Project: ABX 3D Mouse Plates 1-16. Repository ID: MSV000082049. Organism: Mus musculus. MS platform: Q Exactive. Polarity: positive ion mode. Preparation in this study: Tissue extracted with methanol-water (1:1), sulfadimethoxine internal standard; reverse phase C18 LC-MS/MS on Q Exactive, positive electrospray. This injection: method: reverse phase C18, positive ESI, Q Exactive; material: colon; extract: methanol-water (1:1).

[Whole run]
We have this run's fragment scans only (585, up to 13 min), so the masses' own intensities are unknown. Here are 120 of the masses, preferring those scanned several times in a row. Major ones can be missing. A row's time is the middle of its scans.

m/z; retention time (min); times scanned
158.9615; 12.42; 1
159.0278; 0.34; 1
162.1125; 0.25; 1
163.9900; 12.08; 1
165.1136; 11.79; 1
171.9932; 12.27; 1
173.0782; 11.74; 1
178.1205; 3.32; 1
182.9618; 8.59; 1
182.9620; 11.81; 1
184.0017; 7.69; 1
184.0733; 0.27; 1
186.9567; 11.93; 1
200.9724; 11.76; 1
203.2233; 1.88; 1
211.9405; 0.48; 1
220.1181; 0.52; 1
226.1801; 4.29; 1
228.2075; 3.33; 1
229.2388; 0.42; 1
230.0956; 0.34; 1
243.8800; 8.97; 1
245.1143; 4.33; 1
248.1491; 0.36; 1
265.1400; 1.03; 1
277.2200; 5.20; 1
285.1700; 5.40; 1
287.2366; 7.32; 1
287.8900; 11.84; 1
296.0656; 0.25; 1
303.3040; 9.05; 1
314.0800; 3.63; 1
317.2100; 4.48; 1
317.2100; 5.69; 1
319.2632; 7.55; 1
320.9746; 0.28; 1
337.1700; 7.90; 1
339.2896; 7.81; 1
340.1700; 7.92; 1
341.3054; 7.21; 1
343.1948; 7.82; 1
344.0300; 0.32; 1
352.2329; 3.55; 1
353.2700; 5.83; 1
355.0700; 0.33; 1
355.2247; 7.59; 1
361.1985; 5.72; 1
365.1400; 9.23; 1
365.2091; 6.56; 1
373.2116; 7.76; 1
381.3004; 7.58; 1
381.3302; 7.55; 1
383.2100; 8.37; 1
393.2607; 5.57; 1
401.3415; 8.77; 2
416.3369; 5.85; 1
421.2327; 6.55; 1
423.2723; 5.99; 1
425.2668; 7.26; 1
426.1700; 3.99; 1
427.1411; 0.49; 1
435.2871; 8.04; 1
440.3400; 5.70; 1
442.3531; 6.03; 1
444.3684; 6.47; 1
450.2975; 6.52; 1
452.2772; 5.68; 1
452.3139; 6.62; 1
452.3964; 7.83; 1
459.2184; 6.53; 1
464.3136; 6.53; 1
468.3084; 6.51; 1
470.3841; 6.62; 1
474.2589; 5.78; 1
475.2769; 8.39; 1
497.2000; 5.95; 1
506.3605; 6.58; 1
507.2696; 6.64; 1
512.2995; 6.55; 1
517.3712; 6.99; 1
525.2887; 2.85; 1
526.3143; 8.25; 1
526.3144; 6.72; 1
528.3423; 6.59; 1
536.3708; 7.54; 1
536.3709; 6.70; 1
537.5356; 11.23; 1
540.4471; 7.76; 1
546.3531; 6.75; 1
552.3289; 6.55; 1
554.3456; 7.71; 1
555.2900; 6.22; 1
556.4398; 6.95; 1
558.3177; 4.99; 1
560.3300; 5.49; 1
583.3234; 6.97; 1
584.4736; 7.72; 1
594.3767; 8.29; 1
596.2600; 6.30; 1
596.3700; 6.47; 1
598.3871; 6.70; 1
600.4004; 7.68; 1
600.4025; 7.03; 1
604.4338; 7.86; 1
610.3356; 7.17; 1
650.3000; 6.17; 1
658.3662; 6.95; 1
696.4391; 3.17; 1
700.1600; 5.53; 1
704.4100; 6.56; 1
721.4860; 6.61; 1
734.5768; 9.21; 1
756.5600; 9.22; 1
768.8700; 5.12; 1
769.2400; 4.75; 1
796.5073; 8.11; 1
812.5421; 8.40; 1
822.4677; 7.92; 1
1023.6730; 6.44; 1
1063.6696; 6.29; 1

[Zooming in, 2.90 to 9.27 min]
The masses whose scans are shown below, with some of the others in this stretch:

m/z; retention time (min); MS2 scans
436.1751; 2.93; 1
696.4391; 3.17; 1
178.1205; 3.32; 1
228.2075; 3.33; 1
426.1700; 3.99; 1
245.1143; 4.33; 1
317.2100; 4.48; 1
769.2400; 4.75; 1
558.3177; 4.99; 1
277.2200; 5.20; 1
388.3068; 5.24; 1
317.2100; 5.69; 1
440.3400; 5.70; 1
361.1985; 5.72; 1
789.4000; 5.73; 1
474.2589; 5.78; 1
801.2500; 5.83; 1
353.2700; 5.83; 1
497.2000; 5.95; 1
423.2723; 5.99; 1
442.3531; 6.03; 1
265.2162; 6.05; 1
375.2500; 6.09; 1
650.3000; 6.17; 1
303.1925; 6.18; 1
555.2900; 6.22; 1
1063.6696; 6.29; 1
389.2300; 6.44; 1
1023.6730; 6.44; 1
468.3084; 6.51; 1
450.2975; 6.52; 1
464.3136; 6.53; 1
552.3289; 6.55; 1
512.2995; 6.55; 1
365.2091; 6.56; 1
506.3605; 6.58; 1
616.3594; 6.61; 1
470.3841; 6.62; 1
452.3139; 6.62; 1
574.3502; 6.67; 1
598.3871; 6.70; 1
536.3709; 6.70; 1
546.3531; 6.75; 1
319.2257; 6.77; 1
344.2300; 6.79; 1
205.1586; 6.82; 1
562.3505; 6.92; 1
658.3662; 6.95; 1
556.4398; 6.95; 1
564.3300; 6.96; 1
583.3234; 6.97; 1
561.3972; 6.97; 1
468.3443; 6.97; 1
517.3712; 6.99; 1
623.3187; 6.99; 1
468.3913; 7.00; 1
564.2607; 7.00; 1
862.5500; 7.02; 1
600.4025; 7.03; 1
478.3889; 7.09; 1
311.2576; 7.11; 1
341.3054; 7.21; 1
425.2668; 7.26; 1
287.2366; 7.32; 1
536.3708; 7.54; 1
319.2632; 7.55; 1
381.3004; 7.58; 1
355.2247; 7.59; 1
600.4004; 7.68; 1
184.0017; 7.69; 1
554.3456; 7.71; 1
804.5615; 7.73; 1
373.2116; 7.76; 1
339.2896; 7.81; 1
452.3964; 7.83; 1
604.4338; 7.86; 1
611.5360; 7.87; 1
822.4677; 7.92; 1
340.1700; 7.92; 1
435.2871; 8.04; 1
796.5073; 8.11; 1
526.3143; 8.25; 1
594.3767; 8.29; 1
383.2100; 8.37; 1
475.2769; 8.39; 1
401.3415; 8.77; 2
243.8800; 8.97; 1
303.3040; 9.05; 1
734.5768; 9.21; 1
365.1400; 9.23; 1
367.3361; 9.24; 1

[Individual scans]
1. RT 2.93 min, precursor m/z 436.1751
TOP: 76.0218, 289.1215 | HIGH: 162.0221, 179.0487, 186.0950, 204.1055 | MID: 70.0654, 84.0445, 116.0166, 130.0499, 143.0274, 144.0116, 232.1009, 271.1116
Ion C17H30N3O8S+, likely [M+H]+ of C17H29N3O8S; structure open. (p = 0.95) Class: Carboxylic acids and derivatives.

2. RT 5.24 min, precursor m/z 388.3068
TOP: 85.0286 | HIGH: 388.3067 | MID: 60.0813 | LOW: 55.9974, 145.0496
The ion is C21H42NO5+. (p = 1.00) Class: Fatty Acyls.

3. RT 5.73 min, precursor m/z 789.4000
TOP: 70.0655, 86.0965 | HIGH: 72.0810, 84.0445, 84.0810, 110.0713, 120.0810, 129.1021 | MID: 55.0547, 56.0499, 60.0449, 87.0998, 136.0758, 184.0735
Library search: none. No confident formula. By mass alone: 110.0713 C5H8N3+, 86.0965 C5H12N+, 84.0810 C5H10N+, 72.0810 C4H10N+, 70.0655 C4H8N+. Often a marker: 110.0713 (histidine immonium), 84.0810 (lysine or pipecolate immonium), 70.0655 (proline immonium); isomers are possible.

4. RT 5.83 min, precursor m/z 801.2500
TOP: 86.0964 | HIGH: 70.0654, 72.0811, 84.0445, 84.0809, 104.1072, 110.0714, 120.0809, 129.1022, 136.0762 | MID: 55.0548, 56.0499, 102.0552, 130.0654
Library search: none. No confident formula. By mass alone: 129.1022 C6H13N2O+, 104.1072 C5H14NO+, 86.0964 C5H12N+, 72.0811 C4H10N+, 70.0654 C4H8N+. Often a marker: 104.1072 (choline), 86.0964 (leucine or isoleucine immonium), 70.0654 (proline immonium); isomers are possible.

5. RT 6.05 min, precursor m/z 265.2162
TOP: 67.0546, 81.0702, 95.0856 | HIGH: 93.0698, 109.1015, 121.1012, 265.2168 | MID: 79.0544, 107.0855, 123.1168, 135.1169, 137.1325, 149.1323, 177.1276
The ion is C17H29O2+. (p = 1.00)

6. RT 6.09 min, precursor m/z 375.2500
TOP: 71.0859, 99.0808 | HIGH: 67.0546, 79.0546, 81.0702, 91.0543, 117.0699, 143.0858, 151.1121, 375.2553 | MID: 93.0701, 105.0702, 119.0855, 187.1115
The ion is C21H36NaO4+. Another ion of the same compound would help confirm this. (p = 0.93)

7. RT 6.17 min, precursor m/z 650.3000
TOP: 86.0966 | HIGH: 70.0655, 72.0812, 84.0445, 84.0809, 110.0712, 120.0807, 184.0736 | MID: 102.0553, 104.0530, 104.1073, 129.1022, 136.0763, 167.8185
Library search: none. No confident formula. By mass alone: 120.0807 C8H10N+, 86.0966 C5H12N+, 84.0445 C4H6NO+, 72.0812 C4H10N+, 70.0655 C4H8N+. Often a marker: 120.0807 (phenylalanine immonium), 84.0445 (glutamate or glutamine fragment), 70.0655 (proline immonium); isomers are possible.

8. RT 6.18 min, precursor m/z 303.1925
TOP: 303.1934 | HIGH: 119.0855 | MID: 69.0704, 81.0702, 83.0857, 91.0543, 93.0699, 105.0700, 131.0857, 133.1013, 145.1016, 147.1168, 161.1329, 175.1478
Ion C17H28NaO3+, likely [M+Na]+ of C17H28O3; structure open. (p = 0.75)

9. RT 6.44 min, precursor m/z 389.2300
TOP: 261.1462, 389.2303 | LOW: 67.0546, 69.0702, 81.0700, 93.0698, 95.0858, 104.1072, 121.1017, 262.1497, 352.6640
Tentative composition C21H34NaO5+. (p = 0.69)

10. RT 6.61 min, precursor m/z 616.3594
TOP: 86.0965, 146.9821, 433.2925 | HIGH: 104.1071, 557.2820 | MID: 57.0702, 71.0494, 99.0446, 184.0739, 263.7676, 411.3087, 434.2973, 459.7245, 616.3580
Tentatively the lipid PC 21:1;O (C29H56NO9P, [M+Na]+). (p = 0.58)

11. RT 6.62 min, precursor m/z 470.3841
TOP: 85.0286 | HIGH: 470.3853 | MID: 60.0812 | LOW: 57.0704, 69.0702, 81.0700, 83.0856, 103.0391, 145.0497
CAR 20:1;O, C27H51NO5, [M+H]+; acylcarnitine by its class-specific fragments.

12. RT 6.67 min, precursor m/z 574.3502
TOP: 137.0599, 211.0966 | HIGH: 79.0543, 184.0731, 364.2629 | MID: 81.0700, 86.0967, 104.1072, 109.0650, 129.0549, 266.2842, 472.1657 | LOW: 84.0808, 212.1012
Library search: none. No confident formula. By mass alone: 137.0599 C8H9O2+, 129.0549 C6H9O3+, 109.0650 C7H9O+, 104.1072 C5H14NO+, 79.0543 C6H7+.

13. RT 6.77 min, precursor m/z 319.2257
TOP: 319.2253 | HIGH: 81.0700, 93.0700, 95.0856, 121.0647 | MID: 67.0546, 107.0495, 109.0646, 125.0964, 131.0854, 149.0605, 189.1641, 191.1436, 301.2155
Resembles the [M+H]+ spectrum of FA 18:4 (m/z 277.2162); the precursor differs by +C2H2O. So [M+H]+ of C20H30O3. The formula is firmer than the structure.

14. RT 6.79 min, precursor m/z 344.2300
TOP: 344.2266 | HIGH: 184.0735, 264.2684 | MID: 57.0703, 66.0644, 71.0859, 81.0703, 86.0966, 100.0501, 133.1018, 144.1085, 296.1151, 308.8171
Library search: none. No confident formula. By mass alone: 133.1018 C10H13+, 86.0966 C5H12N+, 81.0703 C6H9+, 71.0859 C5H11+, 57.0703 C4H9+.

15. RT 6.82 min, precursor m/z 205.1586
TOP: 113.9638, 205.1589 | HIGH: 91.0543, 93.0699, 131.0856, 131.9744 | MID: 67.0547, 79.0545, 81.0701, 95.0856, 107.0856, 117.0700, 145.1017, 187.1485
The ion is C14H21O+. (p = 1.00)

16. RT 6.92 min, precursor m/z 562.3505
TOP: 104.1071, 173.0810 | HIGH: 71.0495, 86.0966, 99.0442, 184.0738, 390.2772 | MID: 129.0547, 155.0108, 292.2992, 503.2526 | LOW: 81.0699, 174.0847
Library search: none. Candidate ion formulas, none certain: C28H53NO8P+, score 0.51. The first would be C28H52NO8P as [M+H]+. By mass alone: 173.0810 C8H13O4+, 104.1071 C5H14NO+, 99.0442 C5H7O2+, 86.0966 C5H12N+, 71.0495 C4H7O+. Often a marker: 104.1071 (choline); isomers are possible.

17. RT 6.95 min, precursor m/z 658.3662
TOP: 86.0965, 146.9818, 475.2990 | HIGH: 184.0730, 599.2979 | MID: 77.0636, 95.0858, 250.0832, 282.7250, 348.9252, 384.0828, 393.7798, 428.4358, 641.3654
Tentative composition C31H58NNaO10P+.

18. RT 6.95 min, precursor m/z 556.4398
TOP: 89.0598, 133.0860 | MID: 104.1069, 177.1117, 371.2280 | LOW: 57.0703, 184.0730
[M+NH4]+ of C28H58O9; probably Octaethylene glycol monododecyl ether, CCCCCCCCCCCCOCCOCCOCCOCCOCCOCCOCCOCCO or a near isomer. (p = 0.71) Class: Organooxygen compounds.

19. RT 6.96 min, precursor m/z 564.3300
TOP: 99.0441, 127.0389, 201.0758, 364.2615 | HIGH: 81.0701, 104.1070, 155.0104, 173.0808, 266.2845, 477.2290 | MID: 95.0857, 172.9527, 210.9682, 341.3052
Tentatively the lipid PE O-22:3;O2 (C27H50NO9P, [M+H]+). (p = 0.62)

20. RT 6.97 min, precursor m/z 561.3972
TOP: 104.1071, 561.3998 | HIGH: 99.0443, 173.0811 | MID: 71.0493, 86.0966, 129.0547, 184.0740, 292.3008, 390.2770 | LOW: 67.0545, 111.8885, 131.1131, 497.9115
Elutes with scan 18, and the two masses fit one molecule, C28H58O9, as [M+NH4]+ there and [M+Na]+ here. Without that clue: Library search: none. No confident formula. By mass alone: 173.0811 C8H13O4+, 104.1071 C5H14NO+, 99.0443 C5H7O2+, 86.0966 C5H12N+, 71.0493 C4H7O+. Often a marker: 104.1071 (choline); isomers are possible.

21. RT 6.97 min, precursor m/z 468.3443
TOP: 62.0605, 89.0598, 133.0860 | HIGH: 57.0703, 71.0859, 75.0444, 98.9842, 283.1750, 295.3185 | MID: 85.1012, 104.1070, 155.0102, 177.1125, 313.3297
Tentatively the lipid LPE O-18:0 (C23H50NO6P, [M+H]+). (p = 0.58)

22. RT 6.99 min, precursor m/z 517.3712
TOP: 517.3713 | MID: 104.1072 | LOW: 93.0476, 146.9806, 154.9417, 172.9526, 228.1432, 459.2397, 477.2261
The ion is C26H54NaO8+. Another ion of the same compound would help confirm this.

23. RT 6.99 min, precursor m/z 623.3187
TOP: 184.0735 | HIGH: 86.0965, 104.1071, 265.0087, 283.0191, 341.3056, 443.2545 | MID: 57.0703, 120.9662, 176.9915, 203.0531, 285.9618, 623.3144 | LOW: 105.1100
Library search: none. No confident formula. Losses from the precursor: C6H12O6 to 443.2545. By mass alone: 104.1071 C5H14NO+, 86.0965 C5H12N+, 57.0703 C4H9+. Often a marker: 104.1071 (choline); isomers are possible.

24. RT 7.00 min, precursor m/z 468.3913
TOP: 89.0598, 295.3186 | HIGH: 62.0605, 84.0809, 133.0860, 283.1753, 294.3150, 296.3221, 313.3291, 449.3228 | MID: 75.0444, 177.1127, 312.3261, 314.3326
Tentative composition C24H54NO7+. This scan alone may not settle the call.

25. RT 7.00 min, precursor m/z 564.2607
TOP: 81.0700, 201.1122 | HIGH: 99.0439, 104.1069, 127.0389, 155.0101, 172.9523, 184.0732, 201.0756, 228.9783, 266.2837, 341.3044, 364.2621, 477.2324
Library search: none. No confident formula. By mass alone: 127.0389 C6H7O3+, 104.1069 C5H14NO+, 99.0439 C5H7O2+, 81.0700 C6H9+. Often a marker: 104.1069 (choline); isomers are possible.

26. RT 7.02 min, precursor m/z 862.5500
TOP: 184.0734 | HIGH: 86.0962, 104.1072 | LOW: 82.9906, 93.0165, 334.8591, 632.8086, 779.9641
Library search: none. No confident formula. By mass alone: 104.1072 C5H14NO+, 86.0962 C5H12N+. Often a marker: 104.1072 (choline); isomers are possible.

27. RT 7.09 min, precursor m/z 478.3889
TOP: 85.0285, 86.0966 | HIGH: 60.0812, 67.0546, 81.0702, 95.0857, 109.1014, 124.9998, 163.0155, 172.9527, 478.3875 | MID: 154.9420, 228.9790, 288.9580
The ion is C29H52NO4+. (p = 1.00) Class: Fatty Acyls.

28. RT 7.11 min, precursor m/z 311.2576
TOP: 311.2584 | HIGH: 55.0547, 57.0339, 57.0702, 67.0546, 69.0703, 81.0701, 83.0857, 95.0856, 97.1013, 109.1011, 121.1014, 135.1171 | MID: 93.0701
Ion C19H35O3+, likely [M+H-H2O]+ of C19H36O4; structure open. (p = 0.88) Class: Glycerolipids.

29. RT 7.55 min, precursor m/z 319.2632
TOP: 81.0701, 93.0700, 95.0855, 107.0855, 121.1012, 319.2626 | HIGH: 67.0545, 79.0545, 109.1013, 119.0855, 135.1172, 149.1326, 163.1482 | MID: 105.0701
Tentatively the lipid FA 20:3;O methyl ester (C21H36O3, [M+H-H2O]+). (p = 0.71)

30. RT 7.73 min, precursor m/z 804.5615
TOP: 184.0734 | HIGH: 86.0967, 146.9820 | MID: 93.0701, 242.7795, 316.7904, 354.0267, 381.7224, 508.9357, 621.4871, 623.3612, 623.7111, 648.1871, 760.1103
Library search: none. No confident formula. By mass alone: 93.0701 C7H9+, 86.0967 C5H12N+.

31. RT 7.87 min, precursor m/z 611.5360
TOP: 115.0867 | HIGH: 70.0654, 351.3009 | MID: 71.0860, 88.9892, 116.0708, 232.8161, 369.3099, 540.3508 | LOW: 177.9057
Ion C36H71N2O5+, likely [M+H]+ of C36H70N2O5; structure open. (p = 0.96). Class: Carboxylic acids and derivatives.
Ranked candidates for C36H70N2O5 [M+H]+:
- CCCCCCCCCCCCCC(CC(=O)NC(CCCN)C(=O)O)OC(=O)CCCCCCCCCCCC(C)C (in silico) 0.08
- CC(C)CCCCCCCCCCCC(=O)OC(CCCCCCCCCCC(C)C)CC(=O)NC(CCCN)C(=O)O (in silico) 0.03
- none of these 0.89

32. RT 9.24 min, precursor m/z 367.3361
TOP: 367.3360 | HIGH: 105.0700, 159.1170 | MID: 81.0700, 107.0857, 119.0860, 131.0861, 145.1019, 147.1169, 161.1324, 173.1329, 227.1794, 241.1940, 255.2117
Ion C27H43+, likely [M+H-2H2O]+ of C27H46O2; structure open. (p = 0.78). Class: Steroids and steroid derivatives.
Ranked candidates for C27H46O2 [M+H-2H2O]+:
- 5Alpha-Cholestan-3Beta-Ol-6-One, CC(C)CCCC(C)C1CCC2C3CC(=O)C4CC(O)CCC4(C)C3CCC12C 0.14
- 7alpha-Hydroxycholesterol, CC(C)CCCC(C)C1CCC2C3C(O)C=C4CC(O)CCC4(C)C3CCC12C 0.10
- CC(C)CCCC(C)C1CCC2C3C=CC4(O)CC(O)CCC4(C)C3CCC12C 0.09
- 4beta-hydroxy-cholesterol (LMST01010014), CC(C)CCCC(C)C1CCC2C3CC=C4C(O)C(O)CCC4(C)C3CCC12C 0.08
- none of these 0.59

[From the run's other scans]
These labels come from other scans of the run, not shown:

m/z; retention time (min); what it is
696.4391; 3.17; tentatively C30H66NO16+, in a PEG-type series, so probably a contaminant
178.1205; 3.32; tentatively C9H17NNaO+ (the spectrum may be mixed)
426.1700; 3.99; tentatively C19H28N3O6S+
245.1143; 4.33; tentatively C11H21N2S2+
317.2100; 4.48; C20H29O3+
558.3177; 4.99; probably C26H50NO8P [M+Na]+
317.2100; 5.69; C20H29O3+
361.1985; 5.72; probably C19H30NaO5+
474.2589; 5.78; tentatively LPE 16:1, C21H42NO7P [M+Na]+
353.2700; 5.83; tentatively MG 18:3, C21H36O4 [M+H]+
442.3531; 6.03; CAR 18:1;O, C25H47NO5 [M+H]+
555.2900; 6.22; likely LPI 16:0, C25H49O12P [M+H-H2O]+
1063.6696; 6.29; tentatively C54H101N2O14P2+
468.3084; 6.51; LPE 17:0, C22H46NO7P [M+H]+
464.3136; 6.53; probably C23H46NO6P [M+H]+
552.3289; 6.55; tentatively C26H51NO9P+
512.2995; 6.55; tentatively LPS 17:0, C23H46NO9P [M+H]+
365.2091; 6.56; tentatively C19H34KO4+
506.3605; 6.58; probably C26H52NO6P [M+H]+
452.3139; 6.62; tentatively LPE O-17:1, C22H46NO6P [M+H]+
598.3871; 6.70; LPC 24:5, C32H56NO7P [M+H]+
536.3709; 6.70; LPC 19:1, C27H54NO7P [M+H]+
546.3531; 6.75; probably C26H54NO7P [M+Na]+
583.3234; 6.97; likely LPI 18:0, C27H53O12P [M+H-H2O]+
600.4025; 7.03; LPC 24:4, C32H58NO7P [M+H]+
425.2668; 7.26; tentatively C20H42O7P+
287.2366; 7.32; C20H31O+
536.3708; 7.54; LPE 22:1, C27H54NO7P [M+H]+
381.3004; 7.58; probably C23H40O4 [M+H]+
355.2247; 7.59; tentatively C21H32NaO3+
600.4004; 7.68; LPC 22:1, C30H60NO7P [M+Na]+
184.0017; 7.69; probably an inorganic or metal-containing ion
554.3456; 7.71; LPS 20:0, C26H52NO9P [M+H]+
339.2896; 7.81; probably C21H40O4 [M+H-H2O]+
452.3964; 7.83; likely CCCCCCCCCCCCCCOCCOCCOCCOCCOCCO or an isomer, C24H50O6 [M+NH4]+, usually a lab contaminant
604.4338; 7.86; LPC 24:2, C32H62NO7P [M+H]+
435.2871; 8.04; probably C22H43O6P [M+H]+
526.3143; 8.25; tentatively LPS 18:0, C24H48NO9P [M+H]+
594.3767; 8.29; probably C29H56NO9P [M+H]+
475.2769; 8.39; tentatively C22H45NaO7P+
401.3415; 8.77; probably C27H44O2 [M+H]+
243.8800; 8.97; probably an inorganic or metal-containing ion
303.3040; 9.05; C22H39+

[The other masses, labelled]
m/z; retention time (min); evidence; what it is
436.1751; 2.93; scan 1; probably C17H29N3O8S [M+H]+
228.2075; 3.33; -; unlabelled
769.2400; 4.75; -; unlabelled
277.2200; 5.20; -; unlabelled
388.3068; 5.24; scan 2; C21H42NO5+
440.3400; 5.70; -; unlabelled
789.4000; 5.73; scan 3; unlabelled
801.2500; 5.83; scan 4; unlabelled
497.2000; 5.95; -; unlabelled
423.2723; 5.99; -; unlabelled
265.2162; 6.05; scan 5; C17H29O2+
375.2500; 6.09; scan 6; probably C21H36NaO4+
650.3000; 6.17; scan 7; unlabelled
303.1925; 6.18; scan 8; probably C17H28O3 [M+Na]+
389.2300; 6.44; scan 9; tentatively C21H34NaO5+
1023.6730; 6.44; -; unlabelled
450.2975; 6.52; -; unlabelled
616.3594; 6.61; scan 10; tentatively PC 21:1;O, C29H56NO9P [M+Na]+
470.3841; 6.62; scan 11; CAR 20:1;O, C27H51NO5 [M+H]+
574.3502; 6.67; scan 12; unlabelled
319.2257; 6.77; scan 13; probably C20H30O3 [M+H]+
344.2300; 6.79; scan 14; unlabelled
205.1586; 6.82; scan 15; C14H21O+
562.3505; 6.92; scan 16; unlabelled
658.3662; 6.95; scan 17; tentatively C31H58NNaO10P+
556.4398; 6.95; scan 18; likely Octaethylene glycol monododecyl ether or an isomer, C28H58O9 [M+NH4]+, usually a lab contaminant
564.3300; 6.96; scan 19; tentatively PE O-22:3;O2, C27H50NO9P [M+H]+
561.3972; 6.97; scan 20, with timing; probably [M+Na]+ of the molecule that gives 556.4398 (likely Octaethylene glycol monododecyl ether or an isomer), usually a lab contaminant
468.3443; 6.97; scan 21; tentatively LPE O-18:0, C23H50NO6P [M+H]+
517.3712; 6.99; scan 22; probably C26H54NaO8+
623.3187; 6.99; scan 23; unlabelled
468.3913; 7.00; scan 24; tentatively C24H54NO7+
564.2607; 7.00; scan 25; unlabelled
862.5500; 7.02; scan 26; unlabelled
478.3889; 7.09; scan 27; C29H52NO4+
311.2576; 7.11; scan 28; probably C19H36O4 [M+H-H2O]+
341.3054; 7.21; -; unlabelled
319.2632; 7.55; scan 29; tentatively FA 20:3;O methyl ester, C21H36O3 [M+H-H2O]+
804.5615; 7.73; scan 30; unlabelled
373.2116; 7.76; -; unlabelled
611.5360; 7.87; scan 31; probably C36H70N2O5 [M+H]+
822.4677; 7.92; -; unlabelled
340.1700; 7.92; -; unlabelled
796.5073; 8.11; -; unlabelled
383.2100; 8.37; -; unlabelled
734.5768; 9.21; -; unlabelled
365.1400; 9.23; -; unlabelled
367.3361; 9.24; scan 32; probably C27H46O2 [M+H-2H2O]+

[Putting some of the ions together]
- At 6.95 min, 2 masses probably come from one molecule, likely Octaethylene glycol monododecyl ether or an isomer (C28H58O9), usually a lab contaminant: 556.4398 [M+NH4]+ and 561.3972 [M+Na]+.